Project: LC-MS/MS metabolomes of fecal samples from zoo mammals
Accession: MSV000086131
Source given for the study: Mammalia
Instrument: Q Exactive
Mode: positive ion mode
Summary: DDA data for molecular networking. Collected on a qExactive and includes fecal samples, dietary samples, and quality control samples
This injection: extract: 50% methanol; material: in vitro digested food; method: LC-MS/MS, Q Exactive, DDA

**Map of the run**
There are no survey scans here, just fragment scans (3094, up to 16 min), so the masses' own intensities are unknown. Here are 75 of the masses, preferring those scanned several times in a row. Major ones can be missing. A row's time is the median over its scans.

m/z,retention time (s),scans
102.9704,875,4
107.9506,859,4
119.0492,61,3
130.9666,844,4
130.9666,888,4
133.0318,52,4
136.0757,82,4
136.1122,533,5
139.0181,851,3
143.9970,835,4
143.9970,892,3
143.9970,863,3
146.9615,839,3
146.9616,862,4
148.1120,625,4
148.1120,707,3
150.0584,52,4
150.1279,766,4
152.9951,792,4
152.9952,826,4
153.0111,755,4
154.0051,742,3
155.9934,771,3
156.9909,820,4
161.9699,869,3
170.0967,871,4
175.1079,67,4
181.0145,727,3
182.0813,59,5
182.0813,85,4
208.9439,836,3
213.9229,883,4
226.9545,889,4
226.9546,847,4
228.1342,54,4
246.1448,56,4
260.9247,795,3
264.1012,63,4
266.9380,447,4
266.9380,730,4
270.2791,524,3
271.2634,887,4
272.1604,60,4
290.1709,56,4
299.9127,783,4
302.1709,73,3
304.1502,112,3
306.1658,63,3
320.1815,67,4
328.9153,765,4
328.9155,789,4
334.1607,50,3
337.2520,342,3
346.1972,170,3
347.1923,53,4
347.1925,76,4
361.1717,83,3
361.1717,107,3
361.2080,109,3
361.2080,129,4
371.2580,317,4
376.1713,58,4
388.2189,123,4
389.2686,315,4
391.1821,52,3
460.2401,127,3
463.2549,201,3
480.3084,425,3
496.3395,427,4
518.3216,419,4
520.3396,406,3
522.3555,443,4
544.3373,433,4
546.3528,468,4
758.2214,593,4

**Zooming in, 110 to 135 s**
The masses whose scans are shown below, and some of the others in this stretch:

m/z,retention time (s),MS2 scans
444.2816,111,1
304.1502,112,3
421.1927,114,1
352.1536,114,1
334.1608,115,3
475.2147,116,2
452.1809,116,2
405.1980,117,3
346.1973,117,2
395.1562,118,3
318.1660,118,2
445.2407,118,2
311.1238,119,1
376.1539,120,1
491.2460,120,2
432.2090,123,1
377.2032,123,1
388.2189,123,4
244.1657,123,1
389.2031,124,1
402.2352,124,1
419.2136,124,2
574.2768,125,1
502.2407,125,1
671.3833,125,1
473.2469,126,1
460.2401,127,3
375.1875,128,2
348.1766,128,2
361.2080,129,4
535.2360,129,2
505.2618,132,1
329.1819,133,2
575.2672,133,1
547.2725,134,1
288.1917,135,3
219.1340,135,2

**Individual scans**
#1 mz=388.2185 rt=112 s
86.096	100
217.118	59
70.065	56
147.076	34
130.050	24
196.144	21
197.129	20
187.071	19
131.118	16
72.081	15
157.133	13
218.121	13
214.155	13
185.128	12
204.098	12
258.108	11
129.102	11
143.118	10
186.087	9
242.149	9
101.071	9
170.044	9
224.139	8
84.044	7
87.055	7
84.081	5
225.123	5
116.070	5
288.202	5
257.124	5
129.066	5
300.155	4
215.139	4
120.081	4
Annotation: C16H30N5O6+; most likely C16H29N5O6 as [M+H]+. No structure assigned. Likely class: Polypeptides. A better scan would help confirm this.
Peaks:
- 70.065 C4H8N+
- 72.081 C4H10N+
- 84.044 C4H6NO+
- 84.081 C5H10N+
- 86.096 C5H12N+
- 87.055 C3H7N2O+
- 101.071 C4H9N2O+
- 116.070 C5H10NO2+
- 120.081 C8H10N+
- 129.066 C5H9N2O2+
- 129.102 C6H13N2O+
- 130.050 C5H8NO3+
- 131.118 C6H15N2O+
- 143.118 C7H15N2O+
- 147.076 C5H11N2O3+
- 157.133 C8H17N2O+
- 170.044 C7H8NO4+
- 185.128 C9H17N2O2+
- 186.087 C7H12N3O3+
- 187.071 C7H11N2O4+
- 196.144 C10H18N3O+
- 197.129 C10H17N2O2+
- 204.098 C7H14N3O4+
- 214.155 C10H20N3O2+
- 215.139 C10H19N2O3+
- 217.118 C9H17N2O4+
- 224.139 C11H18N3O2+
- 225.123 C11H17N2O3+
- 242.149 C11H20N3O3+
- 257.124 C10H17N4O4+
- 258.108 C10H16N3O5+
- 300.155 C13H22N3O5+
Chance of each structure for C16H29N5O6 [M+H]+:
- Gln-Leu-Gln, CC(C)CC(NC(=O)C(N)CCC(N)=O)C(=O)NC(CCC(N)=O)C(=O)O 0.11
- other 0.89

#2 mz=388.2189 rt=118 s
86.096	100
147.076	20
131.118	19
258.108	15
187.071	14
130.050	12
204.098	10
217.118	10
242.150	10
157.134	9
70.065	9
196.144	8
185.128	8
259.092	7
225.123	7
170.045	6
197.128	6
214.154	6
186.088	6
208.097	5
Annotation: Tentatively Leu-Gln-Gln, CC(C)CC(N)C(=O)NC(CCC(N)=O)C(=O)NC(CCC(N)=O)C(=O)O or a related isomer (C16H29N5O6, [M+H]+). Likely class: Polypeptides.
Peaks:
- 70.065 C4H8N+
- 86.096 C5H12N+
- 130.050 C5H8NO3+
- 131.118 C6H15N2O+
- 147.076 C5H11N2O3+
- 157.134 C8H17N2O+
- 170.045 C7H8NO4+
- 185.128 C9H17N2O2+
- 186.088 C7H12N3O3+
- 187.071 C7H11N2O4+
- 196.144 C10H18N3O+
- 197.128 C10H17N2O2+
- 204.098 C7H14N3O4+
- 208.097 C11H14NO3+
- 214.154 C10H20N3O2+
- 217.118 C9H17N2O4+
- 225.123 C11H17N2O3+
- 242.150 C11H20N3O3+
- 258.108 C10H16N3O5+
- 259.092 C10H15N2O6+
Chance of each structure for C16H29N5O6 [M+H]+:
- Leu-Gln-Gln, CC(C)CC(N)C(=O)NC(CCC(N)=O)C(=O)NC(CCC(N)=O)C(=O)O 0.12
- other 0.88

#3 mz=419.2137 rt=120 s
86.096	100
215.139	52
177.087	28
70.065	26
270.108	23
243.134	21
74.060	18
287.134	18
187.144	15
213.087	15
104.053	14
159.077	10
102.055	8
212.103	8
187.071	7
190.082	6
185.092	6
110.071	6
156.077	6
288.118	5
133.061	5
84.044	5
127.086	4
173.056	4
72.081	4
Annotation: C17H31N4O8+; most likely C17H30N4O8 as [M+H]+. No structure assigned. Likely class: Polypeptides.
Peaks:
- 70.065 C4H8N+
- 72.081 C4H10N+
- 74.060 C3H8NO+
- 84.044 C4H6NO+
- 86.096 C5H12N+
- 102.055 C4H8NO2+
- 110.071 C5H8N3+
- 127.086 C6H11N2O+
- 133.061 C4H9N2O3+
- 156.077 C6H10N3O2+
- 159.077 C6H11N2O3+
- 173.056 C6H9N2O4+
- 177.087 C6H13N2O4+
- 185.092 C8H13N2O3+
- 187.071 C7H11N2O4+
- 187.144 C9H19N2O2+
- 190.082 C6H12N3O4+
- 212.103 C9H14N3O3+
- 213.087 C9H13N2O4+
- 215.139 C10H19N2O3+
- 243.134 C11H19N2O4+
- 270.108 C11H16N3O5+
- 287.134 C11H19N4O5+
- 288.118 C11H18N3O6+

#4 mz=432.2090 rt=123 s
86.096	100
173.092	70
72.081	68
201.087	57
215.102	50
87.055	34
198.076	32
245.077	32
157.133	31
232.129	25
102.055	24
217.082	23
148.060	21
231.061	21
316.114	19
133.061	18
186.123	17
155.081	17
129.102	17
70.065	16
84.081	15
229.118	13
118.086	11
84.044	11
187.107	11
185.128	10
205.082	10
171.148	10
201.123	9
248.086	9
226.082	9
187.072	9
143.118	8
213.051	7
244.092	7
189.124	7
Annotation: Best ion formula, uncertain: C17H30N5O8+.
Peaks:
- 70.065 C4H8N+
- 72.081 C4H10N+
- 84.044 C4H6NO+
- 84.081 C5H10N+
- 86.096 C5H12N+
- 87.055 C3H7N2O+
- 102.055 C4H8NO2+
- 118.086 C5H12NO2+
- 129.102 C6H13N2O+
- 133.061 C4H9N2O3+
- 143.118 C7H15N2O+
- 148.060 C5H10NO4+
- 155.081 C7H11N2O2+
- 157.133 C8H17N2O+
- 171.148 C9H19N2O+
- 173.092 C7H13N2O3+
- 185.128 C9H17N2O2+
- 186.123 C8H16N3O2+
- 187.072 C7H11N2O4+
- 187.107 C8H15N2O3+
- 189.124 C8H17N2O3+
- 198.076 C9H12NO4+
- 201.087 C8H13N2O4+
- 201.123 C9H17N2O3+
- 205.082 C7H13N2O5+
- 213.051 C8H9N2O5+
- 215.102 C9H15N2O4+
- 217.082 C8H13N2O5+
- 226.082 C9H12N3O4+
- 229.118 C10H17N2O4+
- 231.061 C8H11N2O6+
- 232.129 C9H18N3O4+
- 244.092 C9H14N3O5+
- 245.077 C9H13N2O6+
- 316.114 C12H18N3O7+

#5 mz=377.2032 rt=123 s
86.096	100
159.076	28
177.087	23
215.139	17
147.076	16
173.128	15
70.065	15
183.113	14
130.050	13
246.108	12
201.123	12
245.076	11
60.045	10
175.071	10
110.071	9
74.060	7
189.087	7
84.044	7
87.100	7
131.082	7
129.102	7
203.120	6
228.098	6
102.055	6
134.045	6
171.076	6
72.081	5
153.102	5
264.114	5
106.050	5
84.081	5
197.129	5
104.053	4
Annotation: Best ion formula, uncertain: C15H29N4O7+.
Peaks:
- 60.045 C2H6NO+
- 70.065 C4H8N+
- 72.081 C4H10N+
- 74.060 C3H8NO+
- 84.044 C4H6NO+
- 84.081 C5H10N+
- 86.096 C5H12N+
- 102.055 C4H8NO2+
- 106.050 C3H8NO3+
- 110.071 C5H8N3+
- 129.102 C6H13N2O+
- 130.050 C5H8NO3+
- 131.082 C5H11N2O2+
- 134.045 C4H8NO4+
- 147.076 C5H11N2O3+
- 153.102 C8H13N2O+
- 159.076 C6H11N2O3+
- 171.076 C7H11N2O3+
- 173.128 C8H17N2O2+
- 175.071 C6H11N2O4+
- 177.087 C6H13N2O4+
- 183.113 C9H15N2O2+
- 189.087 C7H13N2O4+
- 197.129 C10H17N2O2+
- 201.123 C9H17N2O3+
- 215.139 C10H19N2O3+
- 228.098 C9H14N3O4+
- 245.076 C9H13N2O6+
- 246.108 C9H16N3O5+
Chance of each structure for C15H28N4O7 [M+H]+:
- CCC(C)C(N)C(=O)NC(CO)C(=O)NC(CO)C(=O)NC(C)C(=O)O (in silico) 0.04
- CC(C)CC(N)C(=O)NC(CO)C(=O)NC(CO)C(=O)NC(C)C(=O)O (in silico) 0.04
- CC(C)CC(N)C(=O)NC(CO)C(=O)NC(C)C(=O)NC(CO)C(=O)O (in silico) 0.03
- other 0.89

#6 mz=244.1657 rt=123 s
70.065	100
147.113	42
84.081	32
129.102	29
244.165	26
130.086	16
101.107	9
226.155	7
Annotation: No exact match. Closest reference: H-Lys-Leu-OH, CC(C)CC(NC(=O)C(N)CCCCN)C(=O)O ([M+H]+ 260.1969), shifted by -16.0313 (-CH4). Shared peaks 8, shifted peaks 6. Likely C11H21N3O3, observed as [M+H]+. The link is tentative.
Peaks:
- 70.065 C4H8N+
- 84.081 C5H10N+
- 101.107 C5H13N2+
- 129.102 C6H13N2O+
- 130.086 C6H12NO2+
- 147.113 C6H15N2O2+
- 226.155 C11H20N3O2+
- 244.165 C11H22N3O3+ precursor

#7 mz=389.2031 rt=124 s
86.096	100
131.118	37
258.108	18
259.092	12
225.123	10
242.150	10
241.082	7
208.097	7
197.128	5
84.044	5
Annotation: C16H29N4O7+; most likely C16H28N4O7 as [M+H]+. No structure assigned.
Peaks:
- 84.044 C4H6NO+
- 86.096 C5H12N+
- 131.118 C6H15N2O+
- 197.128 C10H17N2O2+
- 208.097 C11H14NO3+
- 225.123 C11H17N2O3+
- 241.082 C10H13N2O5+
- 242.150 C11H20N3O3+
- 258.108 C10H16N3O5+
- 259.092 C10H15N2O6+
Chance of each structure for C16H28N4O7 [M+H]+:
- Ile-Gln-Glu, CCC(C)C(N)C(=O)NC(CCC(N)=O)C(=O)NC(CCC(=O)O)C(=O)O 0.17
- Leu-Gln-Glu, CC(C)CC(N)C(=O)NC(CCC(N)=O)C(=O)NC(CCC(=O)O)C(=O)O 0.11
- other 0.72

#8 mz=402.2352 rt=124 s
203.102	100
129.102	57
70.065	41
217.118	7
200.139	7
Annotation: Best ion formula, uncertain: C17H32N5O6+. Another ion of the same compound would help confirm this.
Peaks:
- 70.065 C4H8N+
- 129.102 C6H13N2O+
- 200.139 C9H18N3O2+
- 203.102 C8H15N2O4+
- 217.118 C9H17N2O4+

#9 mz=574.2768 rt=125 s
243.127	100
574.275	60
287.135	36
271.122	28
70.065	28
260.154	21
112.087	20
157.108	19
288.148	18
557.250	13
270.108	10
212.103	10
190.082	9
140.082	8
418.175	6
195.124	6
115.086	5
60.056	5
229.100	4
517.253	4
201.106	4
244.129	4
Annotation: Best ion formula, uncertain: C22H40N9O7S+.
Peaks:
- 70.065 C4H8N+
- 112.087 C5H10N3+
- 115.086 C5H11N2O+
- 140.082 C6H10N3O+
- 157.108 C6H13N4O+
- 190.082 C6H12N3O4+
- 195.124 C9H15N4O+
- 243.127 C10H19N4OS+
- 260.154 C10H22N5OS+
- 287.135 C11H19N4O5+
- 418.175 C16H28N5O6S+
- 557.250 C22H37N8O7S+
- 574.275 C22H40N9O7S+ precursor

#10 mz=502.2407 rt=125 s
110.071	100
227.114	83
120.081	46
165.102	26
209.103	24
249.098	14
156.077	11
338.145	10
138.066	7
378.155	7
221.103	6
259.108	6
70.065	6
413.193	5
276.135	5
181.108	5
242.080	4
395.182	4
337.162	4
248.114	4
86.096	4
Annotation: C23H32N7O6+; most likely C23H31N7O6 as [M+H]+. No structure assigned. Likely class: Polypeptides.
Peaks:
- 70.065 C4H8N+
- 86.096 C5H12N+
- 110.071 C5H8N3+
- 120.081 C8H10N+
- 138.066 C6H8N3O+
- 156.077 C6H10N3O2+
- 165.102 C9H13N2O+
- 181.108 C8H13N4O+
- 209.103 C9H13N4O2+
- 221.103 C10H13N4O2+
- 227.114 C9H15N4O3+
- 242.080 C14H12NO3+
- 248.114 C11H14N5O2+
- 249.098 C11H13N4O3+
- 259.108 C14H15N2O3+
- 276.135 C14H18N3O3+
- 337.162 C14H21N6O4+
- 338.145 C14H20N5O5+
- 378.155 C20H20N5O3+
- 395.182 C20H23N6O3+
- 413.193 C20H25N6O4+
Chance of each structure for C23H31N7O6 [M+H]+:
- CC(NC(=O)C(Cc1cnc[nH]1)NC(=O)C(CCC(N)=O)NC(=O)C(N)Cc1ccccc1)C(=O)O (in silico) 0.24
- other 0.76

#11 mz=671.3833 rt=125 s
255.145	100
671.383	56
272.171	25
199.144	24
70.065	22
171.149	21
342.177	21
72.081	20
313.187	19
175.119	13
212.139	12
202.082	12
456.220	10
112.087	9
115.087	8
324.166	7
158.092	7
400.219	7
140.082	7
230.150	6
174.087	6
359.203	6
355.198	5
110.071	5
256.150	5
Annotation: Formula candidates: C28H51N10O9+ 0.24. By mass alone: 174.087 C6H12N3O3+, 171.149 C9H19N2O+, 158.092 C6H12N3O2+, 140.082 C6H10N3O+, 115.087 C5H11N2O+, 112.087 C5H10N3+, 72.081 C4H10N+, 70.065 C4H8N+. Commonly read as 70.065 (proline immonium), though other structures fit.

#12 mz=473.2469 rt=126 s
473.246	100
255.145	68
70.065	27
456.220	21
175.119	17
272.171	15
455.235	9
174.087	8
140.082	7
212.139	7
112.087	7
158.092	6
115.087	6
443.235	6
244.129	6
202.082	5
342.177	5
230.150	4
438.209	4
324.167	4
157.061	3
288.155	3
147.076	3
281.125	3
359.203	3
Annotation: C18H33N8O7+; most likely C18H32N8O7 as [M+H]+. No structure assigned.
Peaks:
- 70.065 C4H8N+
- 112.087 C5H10N3+
- 115.087 C5H11N2O+
- 140.082 C6H10N3O+
- 147.076 C5H11N2O3+
- 157.061 C6H9N2O3+
- 158.092 C6H12N3O2+
- 174.087 C6H12N3O3+
- 175.119 C6H15N4O2+
- 202.082 C7H12N3O4+
- 212.139 C10H18N3O2+
- 230.150 C10H20N3O3+
- 244.129 C10H18N3O4+
- 255.145 C11H19N4O3+
- 272.171 C11H22N5O3+
- 281.125 C12H17N4O4+
- 288.155 C12H22N3O5+
- 324.167 C14H22N5O4+
- 342.177 C14H24N5O5+
- 359.203 C14H27N6O5+
- 438.209 C18H28N7O6+
- 443.235 C17H31N8O6+
- 455.235 C18H31N8O6+
- 456.220 C18H30N7O7+
- 473.246 C18H33N8O7+ precursor

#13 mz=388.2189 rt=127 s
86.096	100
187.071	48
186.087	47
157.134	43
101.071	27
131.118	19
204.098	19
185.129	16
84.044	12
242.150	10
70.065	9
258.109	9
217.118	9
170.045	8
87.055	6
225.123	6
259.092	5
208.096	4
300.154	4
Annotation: C16H30N5O6+; most likely C16H29N5O6 as [M+H]+. No structure assigned. Likely class: Polypeptides.
Peaks:
- 70.065 C4H8N+
- 84.044 C4H6NO+
- 86.096 C5H12N+
- 87.055 C3H7N2O+
- 101.071 C4H9N2O+
- 131.118 C6H15N2O+
- 157.134 C8H17N2O+
- 170.045 C7H8NO4+
- 185.129 C9H17N2O2+
- 186.087 C7H12N3O3+
- 187.071 C7H11N2O4+
- 204.098 C7H14N3O4+
- 208.096 C11H14NO3+
- 217.118 C9H17N2O4+
- 225.123 C11H17N2O3+
- 242.150 C11H20N3O3+
- 258.109 C10H16N3O5+
- 259.092 C10H15N2O6+
- 300.154 C13H22N3O5+

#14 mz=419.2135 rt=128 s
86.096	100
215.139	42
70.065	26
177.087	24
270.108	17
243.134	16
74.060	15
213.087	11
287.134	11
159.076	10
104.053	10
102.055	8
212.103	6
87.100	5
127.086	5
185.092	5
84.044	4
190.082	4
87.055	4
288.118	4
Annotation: C17H31N4O8+; most likely C17H30N4O8 as [M+H]+. No structure assigned. Likely class: Polypeptides.
Peaks:
- 70.065 C4H8N+
- 74.060 C3H8NO+
- 84.044 C4H6NO+
- 86.096 C5H12N+
- 87.055 C3H7N2O+
- 102.055 C4H8NO2+
- 127.086 C6H11N2O+
- 159.076 C6H11N2O3+
- 177.087 C6H13N2O4+
- 185.092 C8H13N2O3+
- 190.082 C6H12N3O4+
- 212.103 C9H14N3O3+
- 213.087 C9H13N2O4+
- 215.139 C10H19N2O3+
- 243.134 C11H19N2O4+
- 270.108 C11H16N3O5+
- 287.134 C11H19N4O5+
- 288.118 C11H18N3O6+

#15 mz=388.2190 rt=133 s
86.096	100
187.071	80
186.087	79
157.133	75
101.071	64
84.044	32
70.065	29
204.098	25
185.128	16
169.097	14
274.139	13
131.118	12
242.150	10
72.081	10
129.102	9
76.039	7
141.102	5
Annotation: C16H30N5O6+; most likely C16H29N5O6 as [M+H]+. No structure assigned. Likely class: Polypeptides.
Peaks:
- 70.065 C4H8N+
- 72.081 C4H10N+
- 76.039 C2H6NO2+
- 84.044 C4H6NO+
- 86.096 C5H12N+
- 101.071 C4H9N2O+
- 129.102 C6H13N2O+
- 131.118 C6H15N2O+
- 141.102 C7H13N2O+
- 157.133 C8H17N2O+
- 169.097 C8H13N2O2+
- 185.128 C9H17N2O2+
- 186.087 C7H12N3O3+
- 187.071 C7H11N2O4+
- 204.098 C7H14N3O4+
- 242.150 C11H20N3O3+
- 274.139 C11H20N3O5+

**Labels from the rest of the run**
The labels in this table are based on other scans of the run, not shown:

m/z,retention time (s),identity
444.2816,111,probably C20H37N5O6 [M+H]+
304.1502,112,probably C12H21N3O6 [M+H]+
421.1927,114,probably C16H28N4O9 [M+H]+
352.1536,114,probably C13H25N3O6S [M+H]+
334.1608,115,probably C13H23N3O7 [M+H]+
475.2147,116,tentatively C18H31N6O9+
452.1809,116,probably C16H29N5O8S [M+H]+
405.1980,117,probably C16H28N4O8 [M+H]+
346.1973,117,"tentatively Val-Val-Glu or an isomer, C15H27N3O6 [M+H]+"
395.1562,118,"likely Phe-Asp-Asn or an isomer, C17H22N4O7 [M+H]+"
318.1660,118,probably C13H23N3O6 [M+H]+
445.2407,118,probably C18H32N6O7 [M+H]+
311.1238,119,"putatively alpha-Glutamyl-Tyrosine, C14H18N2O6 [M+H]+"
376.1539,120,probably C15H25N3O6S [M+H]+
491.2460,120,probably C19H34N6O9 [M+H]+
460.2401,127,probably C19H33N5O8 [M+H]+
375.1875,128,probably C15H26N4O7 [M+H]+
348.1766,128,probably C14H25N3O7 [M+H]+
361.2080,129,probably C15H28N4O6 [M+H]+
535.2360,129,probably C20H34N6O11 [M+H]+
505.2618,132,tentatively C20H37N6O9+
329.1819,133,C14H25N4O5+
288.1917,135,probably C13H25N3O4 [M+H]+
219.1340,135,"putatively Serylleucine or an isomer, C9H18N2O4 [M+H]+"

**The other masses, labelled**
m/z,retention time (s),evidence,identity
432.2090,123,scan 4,tentatively C17H30N5O8+
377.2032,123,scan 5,tentatively C15H29N4O7+
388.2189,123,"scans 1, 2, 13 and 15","tentatively Leu-Gln-Gln or an isomer, C16H29N5O6 [M+H]+"
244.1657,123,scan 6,probably C11H21N3O3 [M+H]+
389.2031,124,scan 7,probably C16H28N4O7 [M+H]+
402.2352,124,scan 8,tentatively C17H32N5O6+
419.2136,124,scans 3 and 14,probably C17H30N4O8 [M+H]+
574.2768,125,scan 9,tentatively C22H40N9O7S+
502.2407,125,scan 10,probably C23H31N7O6 [M+H]+
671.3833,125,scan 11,unknown
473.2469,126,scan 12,probably C18H32N8O7 [M+H]+
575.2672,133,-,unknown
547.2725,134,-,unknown